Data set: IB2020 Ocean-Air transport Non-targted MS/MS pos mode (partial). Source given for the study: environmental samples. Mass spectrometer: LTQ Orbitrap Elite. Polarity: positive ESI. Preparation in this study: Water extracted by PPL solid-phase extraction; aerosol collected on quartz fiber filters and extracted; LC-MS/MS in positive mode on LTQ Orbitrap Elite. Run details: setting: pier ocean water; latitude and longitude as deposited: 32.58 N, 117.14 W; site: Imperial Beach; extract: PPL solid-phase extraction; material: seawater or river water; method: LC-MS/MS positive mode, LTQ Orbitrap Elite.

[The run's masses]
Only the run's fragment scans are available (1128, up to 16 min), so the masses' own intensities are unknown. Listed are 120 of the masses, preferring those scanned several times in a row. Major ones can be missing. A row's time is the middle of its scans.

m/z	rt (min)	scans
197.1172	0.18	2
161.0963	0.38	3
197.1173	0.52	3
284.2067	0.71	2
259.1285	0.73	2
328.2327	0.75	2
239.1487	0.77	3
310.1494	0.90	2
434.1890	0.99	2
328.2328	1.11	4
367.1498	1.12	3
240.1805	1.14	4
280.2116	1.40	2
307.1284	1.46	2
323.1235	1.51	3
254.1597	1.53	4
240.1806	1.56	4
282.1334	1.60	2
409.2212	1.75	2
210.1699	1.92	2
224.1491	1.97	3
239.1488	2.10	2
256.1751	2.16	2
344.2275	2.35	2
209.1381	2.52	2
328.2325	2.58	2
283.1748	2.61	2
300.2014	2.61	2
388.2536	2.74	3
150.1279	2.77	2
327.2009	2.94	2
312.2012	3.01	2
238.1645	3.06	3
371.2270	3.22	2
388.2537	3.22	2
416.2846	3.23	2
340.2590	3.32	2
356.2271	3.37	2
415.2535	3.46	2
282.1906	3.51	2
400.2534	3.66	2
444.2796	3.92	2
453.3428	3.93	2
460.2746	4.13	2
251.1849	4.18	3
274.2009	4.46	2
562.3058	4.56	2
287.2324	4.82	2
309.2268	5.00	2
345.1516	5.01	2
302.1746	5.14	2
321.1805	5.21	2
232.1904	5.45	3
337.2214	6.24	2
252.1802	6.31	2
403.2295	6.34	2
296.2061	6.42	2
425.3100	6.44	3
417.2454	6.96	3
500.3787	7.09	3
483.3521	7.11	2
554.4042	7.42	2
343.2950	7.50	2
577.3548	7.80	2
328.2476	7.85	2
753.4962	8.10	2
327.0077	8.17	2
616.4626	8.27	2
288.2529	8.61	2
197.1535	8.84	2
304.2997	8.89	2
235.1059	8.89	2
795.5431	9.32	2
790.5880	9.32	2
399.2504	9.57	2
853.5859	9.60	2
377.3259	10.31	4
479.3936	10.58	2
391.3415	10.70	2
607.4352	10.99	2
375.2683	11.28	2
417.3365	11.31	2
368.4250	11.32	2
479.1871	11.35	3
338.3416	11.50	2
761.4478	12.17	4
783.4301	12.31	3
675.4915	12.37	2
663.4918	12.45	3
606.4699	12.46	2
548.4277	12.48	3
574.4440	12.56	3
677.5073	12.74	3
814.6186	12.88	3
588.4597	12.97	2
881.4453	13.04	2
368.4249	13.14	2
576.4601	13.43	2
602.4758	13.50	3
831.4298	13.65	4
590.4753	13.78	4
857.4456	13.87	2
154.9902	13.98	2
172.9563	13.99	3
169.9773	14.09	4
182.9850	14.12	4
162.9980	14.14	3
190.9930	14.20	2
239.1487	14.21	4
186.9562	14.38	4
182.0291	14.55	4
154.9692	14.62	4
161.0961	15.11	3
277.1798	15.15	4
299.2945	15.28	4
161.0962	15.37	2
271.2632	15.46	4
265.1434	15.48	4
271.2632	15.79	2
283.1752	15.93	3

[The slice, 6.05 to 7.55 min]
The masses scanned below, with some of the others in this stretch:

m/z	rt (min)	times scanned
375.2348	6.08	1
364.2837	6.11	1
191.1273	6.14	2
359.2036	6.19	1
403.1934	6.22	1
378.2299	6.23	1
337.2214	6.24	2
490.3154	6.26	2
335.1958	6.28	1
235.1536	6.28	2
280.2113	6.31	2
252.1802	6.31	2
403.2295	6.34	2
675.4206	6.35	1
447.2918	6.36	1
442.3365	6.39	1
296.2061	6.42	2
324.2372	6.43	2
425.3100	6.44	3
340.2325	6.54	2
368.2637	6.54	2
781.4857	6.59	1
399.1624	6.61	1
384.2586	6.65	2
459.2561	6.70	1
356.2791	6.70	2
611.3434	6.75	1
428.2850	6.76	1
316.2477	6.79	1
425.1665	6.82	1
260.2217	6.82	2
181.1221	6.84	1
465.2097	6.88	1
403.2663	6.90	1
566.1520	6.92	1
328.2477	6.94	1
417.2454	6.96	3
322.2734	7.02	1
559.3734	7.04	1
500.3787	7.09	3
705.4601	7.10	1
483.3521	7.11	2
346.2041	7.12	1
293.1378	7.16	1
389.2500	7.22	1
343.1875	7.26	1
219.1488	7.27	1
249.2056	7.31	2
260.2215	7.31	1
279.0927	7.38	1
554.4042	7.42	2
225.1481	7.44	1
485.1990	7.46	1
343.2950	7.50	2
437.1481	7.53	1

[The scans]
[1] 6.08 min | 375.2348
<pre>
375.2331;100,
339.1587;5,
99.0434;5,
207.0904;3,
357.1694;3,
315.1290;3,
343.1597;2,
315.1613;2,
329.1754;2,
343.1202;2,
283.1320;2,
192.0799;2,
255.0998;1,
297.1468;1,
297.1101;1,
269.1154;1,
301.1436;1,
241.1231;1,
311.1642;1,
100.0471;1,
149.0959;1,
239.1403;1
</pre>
Fragments with one fitting formula: 99.0434 C5H7O2+.

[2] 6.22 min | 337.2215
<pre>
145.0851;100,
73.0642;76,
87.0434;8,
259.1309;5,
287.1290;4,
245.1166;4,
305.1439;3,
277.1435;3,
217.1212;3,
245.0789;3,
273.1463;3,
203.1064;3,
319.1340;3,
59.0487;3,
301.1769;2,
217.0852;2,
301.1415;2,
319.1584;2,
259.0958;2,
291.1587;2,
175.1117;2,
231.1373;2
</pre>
Ranked ion formulas (unconfirmed): C16H33O7+ 0.68. If right, neutral C16H32O7, [M+H]+. Fragments with one fitting formula: 145.0851 C7H13O3+, 87.0434 C4H7O2+, 73.0642 C4H9O+.

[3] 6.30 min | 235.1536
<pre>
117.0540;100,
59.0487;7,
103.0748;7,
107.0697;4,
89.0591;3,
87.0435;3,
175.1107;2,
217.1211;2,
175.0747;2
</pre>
[M+H]+ of C11H22O5; a weak lead is methyl 2-[2-(2-butoxyethoxy)ethoxy]acetate, CCCCOCCOCCOCC(=O)OC or something close to it.
Candidates for C11H22O5 [M+H]+, with the chance of each: methyl 2-[2-(2-butoxyethoxy)ethoxy]acetate, CCCCOCCOCCOCC(=O)OC (0.38); none of these (0.62)

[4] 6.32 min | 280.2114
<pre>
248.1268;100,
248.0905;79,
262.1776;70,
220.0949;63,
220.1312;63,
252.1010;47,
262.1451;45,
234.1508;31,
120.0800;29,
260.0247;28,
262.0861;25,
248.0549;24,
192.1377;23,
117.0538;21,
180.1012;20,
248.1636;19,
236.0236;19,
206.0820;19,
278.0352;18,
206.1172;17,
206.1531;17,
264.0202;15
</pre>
No confident match or formula.

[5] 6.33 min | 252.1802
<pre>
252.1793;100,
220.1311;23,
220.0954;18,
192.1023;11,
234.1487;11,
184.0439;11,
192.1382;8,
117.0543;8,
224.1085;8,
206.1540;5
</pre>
Appears at about the same time as scan 3, and the two masses fit one molecule, C11H22O5, as [M+H]+ there and [M+NH4]+ here. So this ion is probably C11H26NO5+.

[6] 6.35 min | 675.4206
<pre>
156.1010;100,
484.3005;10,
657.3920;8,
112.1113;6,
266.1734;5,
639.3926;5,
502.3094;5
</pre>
Best ion formula, uncertain: C37H59N2O9+. Another ion of the same compound would help confirm this.

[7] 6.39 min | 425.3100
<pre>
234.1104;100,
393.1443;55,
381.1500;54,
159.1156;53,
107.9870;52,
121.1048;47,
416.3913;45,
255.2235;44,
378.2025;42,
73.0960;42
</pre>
Composition C21H45O8+; not identified further. This scan alone may not settle the call.

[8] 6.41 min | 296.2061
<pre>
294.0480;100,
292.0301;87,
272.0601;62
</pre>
Composition C13H30NO6+; not identified further. This scan alone may not settle the call.

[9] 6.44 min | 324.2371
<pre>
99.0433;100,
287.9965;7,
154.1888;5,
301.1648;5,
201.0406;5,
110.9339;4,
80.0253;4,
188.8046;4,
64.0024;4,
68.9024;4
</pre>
Likely formula C15H30O6 ([M+NH4]+, ion C15H34NO6+). This scan alone may not settle the call.

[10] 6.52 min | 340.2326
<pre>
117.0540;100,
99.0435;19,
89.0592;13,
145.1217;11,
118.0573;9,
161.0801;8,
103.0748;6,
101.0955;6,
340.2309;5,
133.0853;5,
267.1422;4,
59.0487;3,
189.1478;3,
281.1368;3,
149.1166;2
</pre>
[M+NH4]+ of C15H30O7, probably CCCCOCCOCCOCCOCCOCC(=O)OC.
Candidates for C15H30O7 [M+NH4]+, with the chance of each: CCCCOCCOCCOCCOCCOCC(=O)OC (0.72); none of these (0.28)

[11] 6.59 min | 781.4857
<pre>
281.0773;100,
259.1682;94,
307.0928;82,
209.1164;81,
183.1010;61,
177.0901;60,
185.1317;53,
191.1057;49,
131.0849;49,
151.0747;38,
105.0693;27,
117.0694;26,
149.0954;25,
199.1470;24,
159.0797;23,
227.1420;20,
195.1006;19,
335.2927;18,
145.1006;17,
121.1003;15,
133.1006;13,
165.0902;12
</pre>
Fragments with one fitting formula: 151.0747 C9H11O2+, 149.0954 C10H13O+, 131.0849 C10H11+, 117.0694 C9H9+, 105.0693 C8H9+.

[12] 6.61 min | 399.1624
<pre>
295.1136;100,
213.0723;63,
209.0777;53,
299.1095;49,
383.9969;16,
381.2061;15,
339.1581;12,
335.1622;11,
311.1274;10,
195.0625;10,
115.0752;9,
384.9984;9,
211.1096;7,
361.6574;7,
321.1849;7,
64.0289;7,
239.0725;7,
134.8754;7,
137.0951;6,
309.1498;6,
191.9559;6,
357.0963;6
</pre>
Fragments with one fitting formula: 137.0951 C9H13O+, 115.0752 C6H11O2+.

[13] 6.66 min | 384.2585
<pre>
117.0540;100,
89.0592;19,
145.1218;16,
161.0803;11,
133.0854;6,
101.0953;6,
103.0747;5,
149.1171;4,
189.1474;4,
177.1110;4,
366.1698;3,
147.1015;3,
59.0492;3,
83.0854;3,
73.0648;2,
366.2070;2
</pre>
[M+NH4]+ of C17H34O8, probably CCCCOCCOCCOCCOCCOCCOCC(=O)OC.
Candidates for C17H34O8 [M+NH4]+, with the chance of each: CCCCOCCOCCOCCOCCOCCOCC(=O)OC (0.74); none of these (0.26)

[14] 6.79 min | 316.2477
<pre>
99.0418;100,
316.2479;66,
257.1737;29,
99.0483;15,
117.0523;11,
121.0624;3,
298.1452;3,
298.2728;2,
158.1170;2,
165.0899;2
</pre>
Composition C17H34NO4+; not identified further. This scan alone may not settle the call.

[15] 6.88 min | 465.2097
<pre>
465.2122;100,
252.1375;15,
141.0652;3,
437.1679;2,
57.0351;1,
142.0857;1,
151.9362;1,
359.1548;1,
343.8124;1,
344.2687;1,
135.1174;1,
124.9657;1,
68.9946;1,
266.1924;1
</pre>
Fragments with one fitting formula: 142.0857 C7H12NO2+, 141.0652 C6H9N2O2+.

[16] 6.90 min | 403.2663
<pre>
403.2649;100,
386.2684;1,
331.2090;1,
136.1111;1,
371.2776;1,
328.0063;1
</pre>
Composition C19H40NaO7+; not identified further. Another ion of the same compound would help confirm this.

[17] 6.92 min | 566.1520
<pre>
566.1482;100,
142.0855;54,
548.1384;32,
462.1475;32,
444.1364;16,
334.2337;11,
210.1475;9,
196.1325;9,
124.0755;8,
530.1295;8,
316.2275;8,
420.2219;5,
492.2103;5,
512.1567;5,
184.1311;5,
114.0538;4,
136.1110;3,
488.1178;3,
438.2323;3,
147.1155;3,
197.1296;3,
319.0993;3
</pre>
Ranked ion formulas (unconfirmed): C20H35NNaO12P2+ 0.70; C21H35ClNNaO11P+ 0.09. If right, neutral C20H35NO12P2, [M+Na]+. Losses from the precursor: 2 H2O to 530.1295. Fragments with one fitting formula: 142.0855 C7H12NO2+, 136.1110 C9H14N+, 124.0755 C7H10NO+.

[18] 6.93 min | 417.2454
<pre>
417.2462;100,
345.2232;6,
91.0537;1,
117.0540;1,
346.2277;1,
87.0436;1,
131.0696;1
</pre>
Likely formula C19H38O8 ([M+Na]+, ion C19H38NaO8+). This scan alone may not settle the call.
Candidates for C19H38O8 [M+Na]+, with the chance of each: CCCCCCOCCOCCOCCOCCOCCOCCC(=O)O (0.11); none of these (0.89)

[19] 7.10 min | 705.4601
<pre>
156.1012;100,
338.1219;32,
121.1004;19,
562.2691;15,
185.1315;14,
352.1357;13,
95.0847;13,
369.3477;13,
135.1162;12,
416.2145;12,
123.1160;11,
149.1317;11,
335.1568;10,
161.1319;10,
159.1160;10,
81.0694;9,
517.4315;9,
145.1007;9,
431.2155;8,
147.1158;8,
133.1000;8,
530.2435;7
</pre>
Fragments with one fitting formula: 156.1012 C8H14NO2+, 135.1162 C10H15+, 123.1160 C9H15+, 121.1004 C9H13+, 95.0847 C7H11+.

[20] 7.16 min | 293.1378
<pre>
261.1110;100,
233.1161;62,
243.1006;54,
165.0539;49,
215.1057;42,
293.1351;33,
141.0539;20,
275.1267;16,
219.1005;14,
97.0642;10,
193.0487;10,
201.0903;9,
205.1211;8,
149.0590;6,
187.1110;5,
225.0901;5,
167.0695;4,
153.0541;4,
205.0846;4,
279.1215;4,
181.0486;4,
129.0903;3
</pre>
Composition C16H21O5+; not identified further.

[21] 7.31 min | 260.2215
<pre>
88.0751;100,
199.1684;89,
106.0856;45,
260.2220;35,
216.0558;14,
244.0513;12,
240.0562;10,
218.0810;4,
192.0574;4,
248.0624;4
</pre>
Likely formula C14H29NO3 ([M+H]+, ion C14H30NO3+). Likely class: Fatty Acyls.

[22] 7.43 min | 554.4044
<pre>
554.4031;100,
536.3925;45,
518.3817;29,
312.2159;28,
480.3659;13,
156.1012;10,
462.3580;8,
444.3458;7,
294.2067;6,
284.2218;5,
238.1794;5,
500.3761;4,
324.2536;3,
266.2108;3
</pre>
Likely formula C31H55NO7 ([M+H]+, ion C31H56NO7+).

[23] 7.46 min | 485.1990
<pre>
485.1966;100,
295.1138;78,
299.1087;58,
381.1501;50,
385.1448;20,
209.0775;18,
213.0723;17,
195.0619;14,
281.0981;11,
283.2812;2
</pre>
Likely formula C21H34O11 ([M+Na]+, ion C21H34NaO11+).
Candidates for C21H34O11 [M+Na]+, with the chance of each: COC(=O)CC(C)OC(=O)CC(C)OC(=O)CC(C)OC(=O)CC(C)OC(=O)CC(C)O (in silico) (0.23); none of these (0.77)

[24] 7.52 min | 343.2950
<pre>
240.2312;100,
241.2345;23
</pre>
Composition C19H39N2O3+; not identified further.

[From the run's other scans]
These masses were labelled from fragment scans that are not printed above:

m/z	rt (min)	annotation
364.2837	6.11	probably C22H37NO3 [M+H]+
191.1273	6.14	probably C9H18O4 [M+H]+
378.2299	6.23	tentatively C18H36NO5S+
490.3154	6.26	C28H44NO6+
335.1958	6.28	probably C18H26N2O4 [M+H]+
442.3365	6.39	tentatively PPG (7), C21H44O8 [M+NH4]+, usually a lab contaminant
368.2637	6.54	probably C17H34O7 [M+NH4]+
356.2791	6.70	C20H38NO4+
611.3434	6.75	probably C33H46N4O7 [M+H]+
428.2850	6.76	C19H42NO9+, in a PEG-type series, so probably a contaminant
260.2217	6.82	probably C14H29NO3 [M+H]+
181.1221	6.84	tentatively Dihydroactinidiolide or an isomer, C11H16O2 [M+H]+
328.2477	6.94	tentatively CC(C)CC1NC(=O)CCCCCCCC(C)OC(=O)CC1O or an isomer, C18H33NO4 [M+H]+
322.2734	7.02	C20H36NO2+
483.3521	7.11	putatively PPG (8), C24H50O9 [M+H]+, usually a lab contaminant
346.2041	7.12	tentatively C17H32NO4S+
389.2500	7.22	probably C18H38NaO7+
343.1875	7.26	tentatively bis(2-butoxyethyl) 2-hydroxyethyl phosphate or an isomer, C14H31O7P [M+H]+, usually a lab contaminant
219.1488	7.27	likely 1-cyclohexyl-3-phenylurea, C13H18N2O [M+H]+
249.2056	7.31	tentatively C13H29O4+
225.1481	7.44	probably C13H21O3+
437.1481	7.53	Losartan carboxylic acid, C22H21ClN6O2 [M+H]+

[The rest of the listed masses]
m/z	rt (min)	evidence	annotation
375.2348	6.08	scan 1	unknown
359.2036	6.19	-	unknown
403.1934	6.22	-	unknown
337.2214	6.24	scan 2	unknown
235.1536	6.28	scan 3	tentatively methyl 2-[2-(2-butoxyethoxy)ethoxy]acetate or an isomer, C11H22O5 [M+H]+, usually a lab contaminant
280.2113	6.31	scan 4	unknown
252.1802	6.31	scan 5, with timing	probably [M+NH4]+ of the molecule that gives 235.1536 (tentatively methyl 2-[2-(2-butoxyethoxy)ethoxy]acetate or an isomer), usually a lab contaminant
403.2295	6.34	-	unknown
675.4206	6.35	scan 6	tentatively C37H59N2O9+
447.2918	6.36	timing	probably [M+Na]+ of the molecule that gives 442.3365 (tentatively PPG (7)), usually a lab contaminant
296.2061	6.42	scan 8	probably C13H30NO6+, in a PEG-type series, so probably a contaminant
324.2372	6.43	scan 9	probably C15H30O6 [M+NH4]+
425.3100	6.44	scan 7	probably C21H45O8+
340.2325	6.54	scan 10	likely CCCCOCCOCCOCCOCCOCC(=O)OC, C15H30O7 [M+NH4]+, usually a lab contaminant
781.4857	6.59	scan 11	unknown
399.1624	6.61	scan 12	unknown
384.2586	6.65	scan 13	likely CCCCOCCOCCOCCOCCOCCOCC(=O)OC, C17H34O8 [M+NH4]+, usually a lab contaminant
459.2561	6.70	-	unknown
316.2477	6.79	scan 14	probably C17H34NO4+
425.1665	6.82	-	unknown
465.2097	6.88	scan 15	unknown
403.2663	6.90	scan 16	probably C19H40NaO7+
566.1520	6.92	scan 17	unknown
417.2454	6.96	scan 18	probably C19H38O8 [M+Na]+
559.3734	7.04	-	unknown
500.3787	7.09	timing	probably [M+NH4]+ of the molecule that gives 483.3521 (putatively PPG (8)), usually a lab contaminant
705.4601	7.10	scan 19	unknown
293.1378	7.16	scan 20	C16H21O5+
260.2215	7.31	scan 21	probably C14H29NO3 [M+H]+
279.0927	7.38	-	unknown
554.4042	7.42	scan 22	probably C31H55NO7 [M+H]+
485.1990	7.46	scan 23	probably C21H34O11 [M+Na]+
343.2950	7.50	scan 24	C19H39N2O3+

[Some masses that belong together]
- At 6.28 min, 2 masses probably come from one molecule, tentatively methyl 2-[2-(2-butoxyethoxy)ethoxy]acetate or an isomer (C11H22O5), usually a lab contaminant: 235.1536 [M+H]+ and 252.1802 [M+NH4]+.
- At 6.39 min, 2 masses probably come from one molecule, tentatively PPG (7) (C21H44O8), usually a lab contaminant: 442.3365 [M+NH4]+ and 447.2918 [M+Na]+.
- At 7.11 min, 2 masses probably come from one molecule, putatively PPG (8) (C24H50O9), usually a lab contaminant: 483.3521 [M+H]+ and 500.3787 [M+NH4]+.